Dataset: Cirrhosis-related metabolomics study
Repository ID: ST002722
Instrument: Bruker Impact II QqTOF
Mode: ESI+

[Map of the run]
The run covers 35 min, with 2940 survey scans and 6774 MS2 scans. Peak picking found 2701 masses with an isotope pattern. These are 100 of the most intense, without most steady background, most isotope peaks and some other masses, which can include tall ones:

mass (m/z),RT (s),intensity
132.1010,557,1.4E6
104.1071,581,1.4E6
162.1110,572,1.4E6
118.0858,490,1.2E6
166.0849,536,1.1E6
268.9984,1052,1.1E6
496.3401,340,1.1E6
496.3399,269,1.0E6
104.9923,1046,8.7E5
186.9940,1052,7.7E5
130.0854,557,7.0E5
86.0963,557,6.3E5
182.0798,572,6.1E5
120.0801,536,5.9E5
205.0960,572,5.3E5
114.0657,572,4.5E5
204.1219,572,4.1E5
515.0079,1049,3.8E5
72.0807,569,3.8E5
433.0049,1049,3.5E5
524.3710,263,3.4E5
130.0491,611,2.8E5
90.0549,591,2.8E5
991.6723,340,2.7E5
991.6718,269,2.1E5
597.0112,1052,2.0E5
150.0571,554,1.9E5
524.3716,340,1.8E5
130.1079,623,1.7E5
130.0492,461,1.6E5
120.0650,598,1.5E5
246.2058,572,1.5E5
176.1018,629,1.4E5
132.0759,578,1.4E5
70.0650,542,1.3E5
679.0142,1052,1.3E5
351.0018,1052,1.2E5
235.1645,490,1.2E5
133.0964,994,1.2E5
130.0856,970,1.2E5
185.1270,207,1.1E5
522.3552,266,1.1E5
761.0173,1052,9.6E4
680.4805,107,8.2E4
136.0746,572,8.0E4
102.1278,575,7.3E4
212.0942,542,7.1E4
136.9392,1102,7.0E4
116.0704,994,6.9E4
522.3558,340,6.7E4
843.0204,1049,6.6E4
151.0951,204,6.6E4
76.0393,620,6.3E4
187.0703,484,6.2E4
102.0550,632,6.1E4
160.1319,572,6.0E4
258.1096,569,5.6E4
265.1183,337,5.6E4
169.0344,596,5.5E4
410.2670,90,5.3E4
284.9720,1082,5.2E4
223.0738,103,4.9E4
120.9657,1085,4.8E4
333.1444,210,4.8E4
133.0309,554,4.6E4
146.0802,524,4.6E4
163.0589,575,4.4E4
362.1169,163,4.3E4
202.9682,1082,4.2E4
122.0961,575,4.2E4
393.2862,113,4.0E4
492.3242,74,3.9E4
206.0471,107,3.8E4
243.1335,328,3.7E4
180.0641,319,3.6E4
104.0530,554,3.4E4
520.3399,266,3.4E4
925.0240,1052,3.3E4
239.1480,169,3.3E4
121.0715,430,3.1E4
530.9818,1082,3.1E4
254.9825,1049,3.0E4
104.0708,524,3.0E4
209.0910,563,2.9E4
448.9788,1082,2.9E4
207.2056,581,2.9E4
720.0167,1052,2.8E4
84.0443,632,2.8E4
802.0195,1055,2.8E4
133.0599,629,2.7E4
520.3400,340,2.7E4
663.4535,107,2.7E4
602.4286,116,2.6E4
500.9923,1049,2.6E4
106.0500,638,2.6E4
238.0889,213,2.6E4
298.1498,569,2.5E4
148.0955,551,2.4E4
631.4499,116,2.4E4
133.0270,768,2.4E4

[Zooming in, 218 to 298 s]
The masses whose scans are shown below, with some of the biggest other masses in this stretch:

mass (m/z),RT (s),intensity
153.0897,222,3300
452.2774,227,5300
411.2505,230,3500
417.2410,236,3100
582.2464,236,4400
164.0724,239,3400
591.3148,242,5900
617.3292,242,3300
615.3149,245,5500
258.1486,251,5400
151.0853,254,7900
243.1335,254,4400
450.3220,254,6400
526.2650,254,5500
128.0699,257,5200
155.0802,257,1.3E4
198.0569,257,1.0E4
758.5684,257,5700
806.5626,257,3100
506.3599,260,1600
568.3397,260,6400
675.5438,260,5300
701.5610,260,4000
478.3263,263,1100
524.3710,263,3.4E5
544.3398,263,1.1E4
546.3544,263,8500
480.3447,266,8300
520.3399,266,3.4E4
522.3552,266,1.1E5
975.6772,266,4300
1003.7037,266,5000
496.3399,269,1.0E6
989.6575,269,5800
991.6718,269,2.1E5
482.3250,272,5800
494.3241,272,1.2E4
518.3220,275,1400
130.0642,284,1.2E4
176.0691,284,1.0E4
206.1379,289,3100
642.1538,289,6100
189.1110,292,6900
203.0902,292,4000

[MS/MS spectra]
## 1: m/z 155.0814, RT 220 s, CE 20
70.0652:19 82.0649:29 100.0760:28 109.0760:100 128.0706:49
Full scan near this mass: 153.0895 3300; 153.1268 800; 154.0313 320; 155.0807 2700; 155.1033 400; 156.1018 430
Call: [M+H]+ of C7H10N2O2, probably 1-(cyanomethyl)pyrrolidine-2-carboxylic acid, N#CCN1CCCC1C(=O)O. Confidence 0.72. Class: Carboxylic acids and derivatives.
Peaks:
  128.0706 C6H10NO2+ (HCN lost)
  109.0760 C6H9N2+ (CH2O2 lost)
  100.0760 C5H10NO+ (C2HNO lost)
  82.0649 C5H8N+ (C2H3NO2 lost)
  70.0652 C4H8N+ pyrrolinium (proline/pyrrolidine immonium)
Chance of each structure for C7H10N2O2 [M+H]+:
  0.72 1-(cyanomethyl)pyrrolidine-2-carboxylic acid, N#CCN1CCCC1C(=O)O
  0.28 something else

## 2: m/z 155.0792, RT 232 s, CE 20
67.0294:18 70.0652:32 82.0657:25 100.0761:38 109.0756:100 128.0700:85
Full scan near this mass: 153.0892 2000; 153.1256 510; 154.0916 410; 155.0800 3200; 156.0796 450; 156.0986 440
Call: [M+H]+ of C7H10N2O2, probably 1-(cyanomethyl)pyrrolidine-2-carboxylic acid, N#CCN1CCCC1C(=O)O. Confidence 0.72.
Peaks:
  128.0700 C6H10NO2+ (HCN lost)
  109.0756 C6H9N2+ (CH2O2 lost)
  100.0761 C5H10NO+ (C2HNO lost)
  82.0657 C5H8N+ (C2H3NO2 lost)
  70.0652 C4H8N+ pyrrolinium (proline/pyrrolidine immonium)
  67.0294 C3H3N2+ (C4H8O2 lost)
Chance of each structure for C7H10N2O2 [M+H]+:
  0.72 1-(cyanomethyl)pyrrolidine-2-carboxylic acid, N#CCN1CCCC1C(=O)O
  0.28 something else

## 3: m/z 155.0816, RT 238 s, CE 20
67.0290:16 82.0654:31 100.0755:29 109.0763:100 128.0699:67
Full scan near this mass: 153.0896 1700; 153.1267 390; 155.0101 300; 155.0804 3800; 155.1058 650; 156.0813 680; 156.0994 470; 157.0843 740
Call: [M+H]+ of C7H10N2O2, probably 1-(cyanomethyl)pyrrolidine-2-carboxylic acid, N#CCN1CCCC1C(=O)O. Confidence 0.72. Class: Carboxylic acids and derivatives.
Peaks:
  128.0699 C6H10NO2+ (HCN lost)
  109.0763 C6H9N2+ (CH2O2 lost)
  100.0755 C5H10NO+ (C2HNO lost)
  82.0654 C5H8N+ (C2H3NO2 lost)
  67.0290 C3H3N2+ (C4H8O2 lost)
Chance of each structure for C7H10N2O2 [M+H]+:
  0.72 1-(cyanomethyl)pyrrolidine-2-carboxylic acid, N#CCN1CCCC1C(=O)O
  0.28 something else

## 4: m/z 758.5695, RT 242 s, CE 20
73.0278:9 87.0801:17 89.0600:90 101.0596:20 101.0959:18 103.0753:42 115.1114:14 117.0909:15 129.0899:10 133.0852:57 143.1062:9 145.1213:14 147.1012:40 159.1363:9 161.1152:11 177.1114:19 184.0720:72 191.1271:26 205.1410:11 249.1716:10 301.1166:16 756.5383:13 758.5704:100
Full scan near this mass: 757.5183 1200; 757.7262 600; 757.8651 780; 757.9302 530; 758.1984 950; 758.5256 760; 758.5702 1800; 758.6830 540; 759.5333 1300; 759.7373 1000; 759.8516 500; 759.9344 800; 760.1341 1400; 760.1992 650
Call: Ion formula probably C42H81NO8P+. Confidence 0.69. The spectrum may be mixed.
Peaks:
  758.5704 C42H81NO8P+ precursor
  205.1410 C10H21O4+
  191.1271 C9H19O4+
  184.0720 C5H15NO4P+
  161.1152 C8H17O3+
  159.1363 C9H19O2+
  147.1012 C7H15O3+
  145.1213 C8H17O2+
  143.1062 C8H15O2+
  129.0899 C7H13O2+
  117.0909 C6H13O2+
  115.1114 C7H15O+
  103.0753 C5H11O2+
  101.0959 C6H13O+
  101.0596 C5H9O2+
  87.0801 C5H11O+
  73.0278 C3H5O2+

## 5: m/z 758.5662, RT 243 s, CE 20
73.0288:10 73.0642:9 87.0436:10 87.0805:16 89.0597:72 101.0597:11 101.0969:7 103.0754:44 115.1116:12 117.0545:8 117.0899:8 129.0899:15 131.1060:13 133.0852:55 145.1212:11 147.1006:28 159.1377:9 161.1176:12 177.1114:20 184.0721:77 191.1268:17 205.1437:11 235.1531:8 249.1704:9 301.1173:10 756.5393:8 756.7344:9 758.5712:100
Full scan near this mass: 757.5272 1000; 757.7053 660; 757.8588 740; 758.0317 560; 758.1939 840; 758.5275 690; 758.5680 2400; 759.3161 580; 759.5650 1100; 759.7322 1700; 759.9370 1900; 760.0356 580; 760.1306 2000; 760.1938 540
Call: Ion formula probably C42H81NO8P+. Confidence 0.69. The spectrum may be mixed.
Peaks:
  758.5712 C42H81NO8P+ precursor
  301.1173 C14H22O5P+
  249.1704 C12H25O5+
  235.1531 C11H23O5+
  205.1437 C10H21O4+
  191.1268 C9H19O4+
  184.0721 C5H15NO4P+
  161.1176 C8H17O3+
  159.1377 C9H19O2+
  147.1006 C7H15O3+
  145.1212 C8H17O2+
  131.1060 C7H15O2+
  129.0899 C7H13O2+
  117.0899 C6H13O2+
  117.0545 C5H9O3+
  115.1116 C7H15O+
  103.0754 C5H11O2+
  101.0969 C6H13O+
  101.0597 C5H9O2+
  87.0805 C5H11O+
  87.0436 C4H7O2+
  73.0642 C4H9O+
  73.0288 C3H5O2+

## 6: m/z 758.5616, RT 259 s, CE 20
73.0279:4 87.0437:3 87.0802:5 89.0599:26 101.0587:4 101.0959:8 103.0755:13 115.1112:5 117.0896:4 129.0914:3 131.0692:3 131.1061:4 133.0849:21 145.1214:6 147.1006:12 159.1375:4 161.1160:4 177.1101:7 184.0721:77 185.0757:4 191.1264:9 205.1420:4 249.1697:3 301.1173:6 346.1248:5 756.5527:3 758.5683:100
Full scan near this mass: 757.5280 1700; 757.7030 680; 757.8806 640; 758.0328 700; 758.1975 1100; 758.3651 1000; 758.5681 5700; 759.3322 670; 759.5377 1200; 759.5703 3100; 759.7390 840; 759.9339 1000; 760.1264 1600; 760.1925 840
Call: Ion C42H81NO8P+, likely [M+H]+ of C42H80NO8P; structure open. Confidence 0.92. Class: Glycerophospholipids.
Peaks:
  758.5683 C42H81NO8P+ precursor
  301.1173 C14H22O5P+
  205.1420 C10H21O4+
  191.1264 C9H19O4+
  184.0721 C5H15NO4P+
  161.1160 C8H17O3+
  159.1375 C9H19O2+
  147.1006 C7H15O3+
  145.1214 C8H17O2+
  131.1061 C7H15O2+
  117.0896 C6H13O2+
  115.1112 C7H15O+
  103.0755 C5H11O2+
  101.0959 C6H13O+
  101.0587 C5H9O2+
  87.0802 C5H11O+
  73.0279 C3H5O2+

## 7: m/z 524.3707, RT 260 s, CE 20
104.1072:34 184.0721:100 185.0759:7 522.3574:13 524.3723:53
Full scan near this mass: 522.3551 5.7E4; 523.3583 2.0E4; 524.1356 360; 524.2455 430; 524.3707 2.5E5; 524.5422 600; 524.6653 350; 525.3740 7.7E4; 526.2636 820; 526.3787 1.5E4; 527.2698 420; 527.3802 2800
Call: The ion is C26H55NO7P+. Confidence 1.00. Class: Glycerophospholipids.
Peaks:
  524.3723 C26H55NO7P+ precursor
  184.0721 C5H15NO4P+
  104.1072 C5H14NO+

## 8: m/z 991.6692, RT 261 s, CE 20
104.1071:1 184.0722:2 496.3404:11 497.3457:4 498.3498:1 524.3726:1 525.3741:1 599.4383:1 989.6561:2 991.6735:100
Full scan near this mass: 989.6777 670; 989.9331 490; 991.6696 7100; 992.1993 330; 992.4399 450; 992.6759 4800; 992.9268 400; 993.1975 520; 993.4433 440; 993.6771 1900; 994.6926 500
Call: Ion formula probably C48H101N2O14P2+. Confidence 0.62.
Peaks:
  991.6735 C48H101N2O14P2+ precursor
  184.0722 C5H15NO4P+
  104.1071 C5H14NO+

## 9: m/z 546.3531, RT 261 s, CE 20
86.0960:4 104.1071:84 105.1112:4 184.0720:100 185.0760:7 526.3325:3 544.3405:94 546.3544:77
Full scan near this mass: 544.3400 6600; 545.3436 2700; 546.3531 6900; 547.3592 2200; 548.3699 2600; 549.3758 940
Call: Appears at about the same time as scan 7, and the two masses fit one molecule, C26H54NO7P, as [M+H]+ there and [M+Na]+ here. That would make the ion C26H54NNaO7P+.
Peaks:
  546.3544 C26H54NNaO7P+ precursor
  104.1071 C5H14NO+
  86.0960 C5H12N+

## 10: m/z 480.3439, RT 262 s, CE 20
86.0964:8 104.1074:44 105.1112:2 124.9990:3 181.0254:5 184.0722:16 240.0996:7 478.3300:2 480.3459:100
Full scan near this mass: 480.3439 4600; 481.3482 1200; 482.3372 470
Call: Ion C24H51NO6P+, likely [M+H]+ of C24H50NO6P; structure open. Confidence 0.93. Class: Glycerophospholipids.
Peaks:
  480.3459 C24H51NO6P+ precursor
  184.0722 C5H15NO4P+
  181.0254 C5H10O5P+
  124.9990 C2H6O4P+
  104.1074 C5H14NO+
  86.0964 C5H12N+

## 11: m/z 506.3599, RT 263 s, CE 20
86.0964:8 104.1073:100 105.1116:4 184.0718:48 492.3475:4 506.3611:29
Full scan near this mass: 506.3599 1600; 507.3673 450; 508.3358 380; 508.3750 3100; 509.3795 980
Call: Appears at about the same time as scan 7, and together they fit one molecule, C26H54NO7P, as [M+H]+ there and [M+H-H2O]+ here. From this scan alone: [M+H]+ of LPC O-18:2, C26H52NO6P. Confidence 0.92.
Peaks:
  506.3611 C26H53NO6P+ precursor
  492.3475 C25H51NO6P+ (CH2 lost)
  184.0718 C5H15NO4P+
  104.1073 C5H14NO+
  86.0964 C5H12N+

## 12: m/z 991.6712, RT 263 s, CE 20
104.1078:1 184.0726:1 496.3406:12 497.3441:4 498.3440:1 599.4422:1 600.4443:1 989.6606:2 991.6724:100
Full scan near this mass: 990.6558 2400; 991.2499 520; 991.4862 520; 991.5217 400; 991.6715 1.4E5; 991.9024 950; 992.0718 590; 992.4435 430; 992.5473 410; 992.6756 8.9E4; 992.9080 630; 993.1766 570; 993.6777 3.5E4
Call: Ion formula probably C48H101N2O14P2+. Confidence 0.62.
Peaks:
  991.6724 C48H101N2O14P2+ precursor
  184.0726 C5H15NO4P+
  104.1078 C5H14NO+

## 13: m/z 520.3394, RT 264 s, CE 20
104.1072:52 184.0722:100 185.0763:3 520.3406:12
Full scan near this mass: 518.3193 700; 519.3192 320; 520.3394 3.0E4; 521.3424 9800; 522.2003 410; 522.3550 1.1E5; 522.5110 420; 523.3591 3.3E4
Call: Ion C26H51NO7P+, likely [M+H]+ of C26H50NO7P; structure open. Confidence 0.96. Class: Glycerophospholipids.
Peaks:
  520.3406 C26H51NO7P+ precursor
  184.0722 C5H15NO4P+
  104.1072 C5H14NO+

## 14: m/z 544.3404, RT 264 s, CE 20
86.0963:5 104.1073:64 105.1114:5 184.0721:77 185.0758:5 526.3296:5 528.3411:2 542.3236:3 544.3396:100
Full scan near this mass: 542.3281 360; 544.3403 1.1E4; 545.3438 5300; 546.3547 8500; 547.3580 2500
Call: [M+H]+ of LPC 20:4, C28H50NO7P. Confidence 0.91.
Peaks:
  544.3396 C28H51NO7P+ precursor
  526.3296 C28H49NO6P+ (H2O lost)
  184.0721 C5H15NO4P+
  104.1073 C5H14NO+
  86.0963 C5H12N+

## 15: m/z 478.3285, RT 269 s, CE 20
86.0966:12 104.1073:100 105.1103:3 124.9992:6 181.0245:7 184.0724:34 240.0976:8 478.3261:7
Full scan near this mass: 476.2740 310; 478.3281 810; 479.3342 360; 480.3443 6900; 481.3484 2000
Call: Ion formula probably C24H49NO6P+. This ion alone may not settle the call. Confidence 0.76.
Peaks:
  478.3261 C24H49NO6P+ precursor
  240.0976 C8H19NO5P+
  184.0724 C5H15NO4P+
  181.0245 C5H10O5P+
  124.9992 C2H6O4P+
  104.1073 C5H14NO+
  86.0966 C5H12N+

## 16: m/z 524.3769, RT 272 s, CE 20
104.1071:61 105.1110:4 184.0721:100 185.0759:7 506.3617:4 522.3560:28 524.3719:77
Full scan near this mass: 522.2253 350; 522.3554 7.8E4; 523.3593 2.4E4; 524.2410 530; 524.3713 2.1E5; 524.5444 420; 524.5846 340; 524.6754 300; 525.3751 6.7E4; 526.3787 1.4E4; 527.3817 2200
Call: The ion is C26H55NO7P+. Confidence 1.00. Class: Glycerophospholipids.
Peaks:
  524.3719 C26H55NO7P+ precursor
  506.3617 C26H53NO6P+ (H2O lost)
  184.0721 C5H15NO4P+
  104.1071 C5H14NO+

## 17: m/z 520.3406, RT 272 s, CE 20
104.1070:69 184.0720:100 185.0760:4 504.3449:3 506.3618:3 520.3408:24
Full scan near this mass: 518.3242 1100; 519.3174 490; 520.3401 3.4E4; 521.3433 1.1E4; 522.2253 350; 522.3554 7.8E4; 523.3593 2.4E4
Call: Ion C26H51NO7P+, likely [M+H]+ of C26H50NO7P; structure open. Confidence 0.96. Class: Glycerophospholipids.
Peaks:
  520.3408 C26H51NO7P+ precursor
  184.0720 C5H15NO4P+
  104.1070 C5H14NO+

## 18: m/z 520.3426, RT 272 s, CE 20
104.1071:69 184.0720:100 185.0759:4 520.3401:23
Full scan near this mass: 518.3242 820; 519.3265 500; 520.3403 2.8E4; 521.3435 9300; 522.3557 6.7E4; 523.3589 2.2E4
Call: Probably LPC 18:2, C26H50NO7P, as [M+H]+. This scan alone may not settle the call. Confidence 0.73.
Peaks:
  520.3401 C26H51NO7P+ precursor
  184.0720 C5H15NO4P+
  104.1071 C5H14NO+

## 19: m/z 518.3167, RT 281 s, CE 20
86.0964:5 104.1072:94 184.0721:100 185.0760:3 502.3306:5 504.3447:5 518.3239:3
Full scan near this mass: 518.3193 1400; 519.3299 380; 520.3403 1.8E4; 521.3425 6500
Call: Ion C26H49NO7P+, likely [M+H]+ of C26H48NO7P; structure open. Confidence 0.89. Class: Glycerophospholipids.
Peaks:
  518.3239 C26H49NO7P+ precursor
  184.0721 C5H15NO4P+
  104.1072 C5H14NO+
  86.0964 C5H12N+

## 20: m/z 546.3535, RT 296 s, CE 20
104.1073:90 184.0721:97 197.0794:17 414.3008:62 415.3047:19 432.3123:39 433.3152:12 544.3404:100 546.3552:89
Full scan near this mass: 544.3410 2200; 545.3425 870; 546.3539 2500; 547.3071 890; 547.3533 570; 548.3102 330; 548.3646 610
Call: This mass peaks at the same time as that of scan 7, and together they fit one molecule, C26H54NO7P, as [M+H]+ there and [M+Na]+ here. From this scan alone: The ion is C28H53NO7P+. Confidence 0.99. Class: Glycerophospholipids.
Peaks:
  546.3552 C28H53NO7P+ precursor
  432.3123 C26H42NO4+
  197.0794 C10H13O4+
  184.0721 C5H15NO4P+
  104.1073 C5H14NO+

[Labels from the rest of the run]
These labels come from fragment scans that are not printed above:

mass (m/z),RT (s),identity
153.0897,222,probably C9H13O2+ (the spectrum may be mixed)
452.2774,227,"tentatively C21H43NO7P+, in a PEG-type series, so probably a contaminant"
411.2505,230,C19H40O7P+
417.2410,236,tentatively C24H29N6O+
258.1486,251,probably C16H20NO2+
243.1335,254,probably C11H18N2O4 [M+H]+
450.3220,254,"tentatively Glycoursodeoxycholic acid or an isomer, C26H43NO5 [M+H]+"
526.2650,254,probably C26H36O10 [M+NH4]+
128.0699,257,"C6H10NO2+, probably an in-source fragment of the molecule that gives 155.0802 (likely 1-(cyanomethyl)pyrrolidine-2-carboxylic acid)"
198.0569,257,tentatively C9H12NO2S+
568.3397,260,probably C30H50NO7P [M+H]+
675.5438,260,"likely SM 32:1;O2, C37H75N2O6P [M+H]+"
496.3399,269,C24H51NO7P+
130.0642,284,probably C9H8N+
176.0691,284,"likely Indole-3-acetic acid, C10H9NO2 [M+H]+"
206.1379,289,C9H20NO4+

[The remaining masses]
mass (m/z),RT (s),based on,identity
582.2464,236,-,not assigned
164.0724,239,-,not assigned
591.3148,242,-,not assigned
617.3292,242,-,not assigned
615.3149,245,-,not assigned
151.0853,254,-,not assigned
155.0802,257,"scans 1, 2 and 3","likely 1-(cyanomethyl)pyrrolidine-2-carboxylic acid, C7H10N2O2 [M+H]+"
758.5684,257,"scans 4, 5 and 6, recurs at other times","probably C42H80NO8P [M+H]+ (perhaps background, or a peak's tail)"
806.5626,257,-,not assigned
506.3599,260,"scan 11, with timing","LPC O-18:2, C26H52NO6P [M+H]+, though it may just be [M+H-H2O]+ of the molecule that gives 524.3710 (C26H54NO7P)"
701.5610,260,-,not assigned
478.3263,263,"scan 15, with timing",probably [M+H-H2O]+ of the molecule that gives 496.3399 (C24H50NO7P)
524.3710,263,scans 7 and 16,"C26H55NO7P+, which with 546.3544 fits [M+H]+ of C26H54NO7P"
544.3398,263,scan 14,"LPC 20:4, C28H50NO7P [M+H]+"
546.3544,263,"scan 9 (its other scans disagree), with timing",probably [M+Na]+ of the molecule that gives 524.3710 (C26H54NO7P)
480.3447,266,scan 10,probably C24H50NO6P [M+H]+
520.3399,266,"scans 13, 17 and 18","likely LPC 18:2, C26H50NO7P [M+H]+"
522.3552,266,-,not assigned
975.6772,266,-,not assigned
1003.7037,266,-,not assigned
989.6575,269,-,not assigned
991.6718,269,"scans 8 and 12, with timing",probably [2M+H]+ of the molecule that gives 496.3399 (C24H50NO7P)
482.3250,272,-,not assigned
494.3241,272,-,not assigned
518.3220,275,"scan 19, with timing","probably C26H48NO7P [M+H]+, though it may just be [M+Na]+ of the molecule that gives 496.3399 (C24H50NO7P)"
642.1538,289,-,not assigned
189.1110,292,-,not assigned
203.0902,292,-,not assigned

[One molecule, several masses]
- At 257 s, 2 masses probably come from one molecule, likely 1-(cyanomethyl)pyrrolidine-2-carboxylic acid (C7H10N2O2): 155.0802 [M+H]+ and 128.0699 fragment.
- At 263 s, 2 masses probably come from one molecule, C26H54NO7P: 524.3710 [M+H]+ and 546.3544 [M+Na]+.
- At 269 s, 3 masses probably come from one molecule, C24H50NO7P: 496.3399 [M+H]+, 478.3263 [M+H-H2O]+ and 991.6718 [2M+H]+.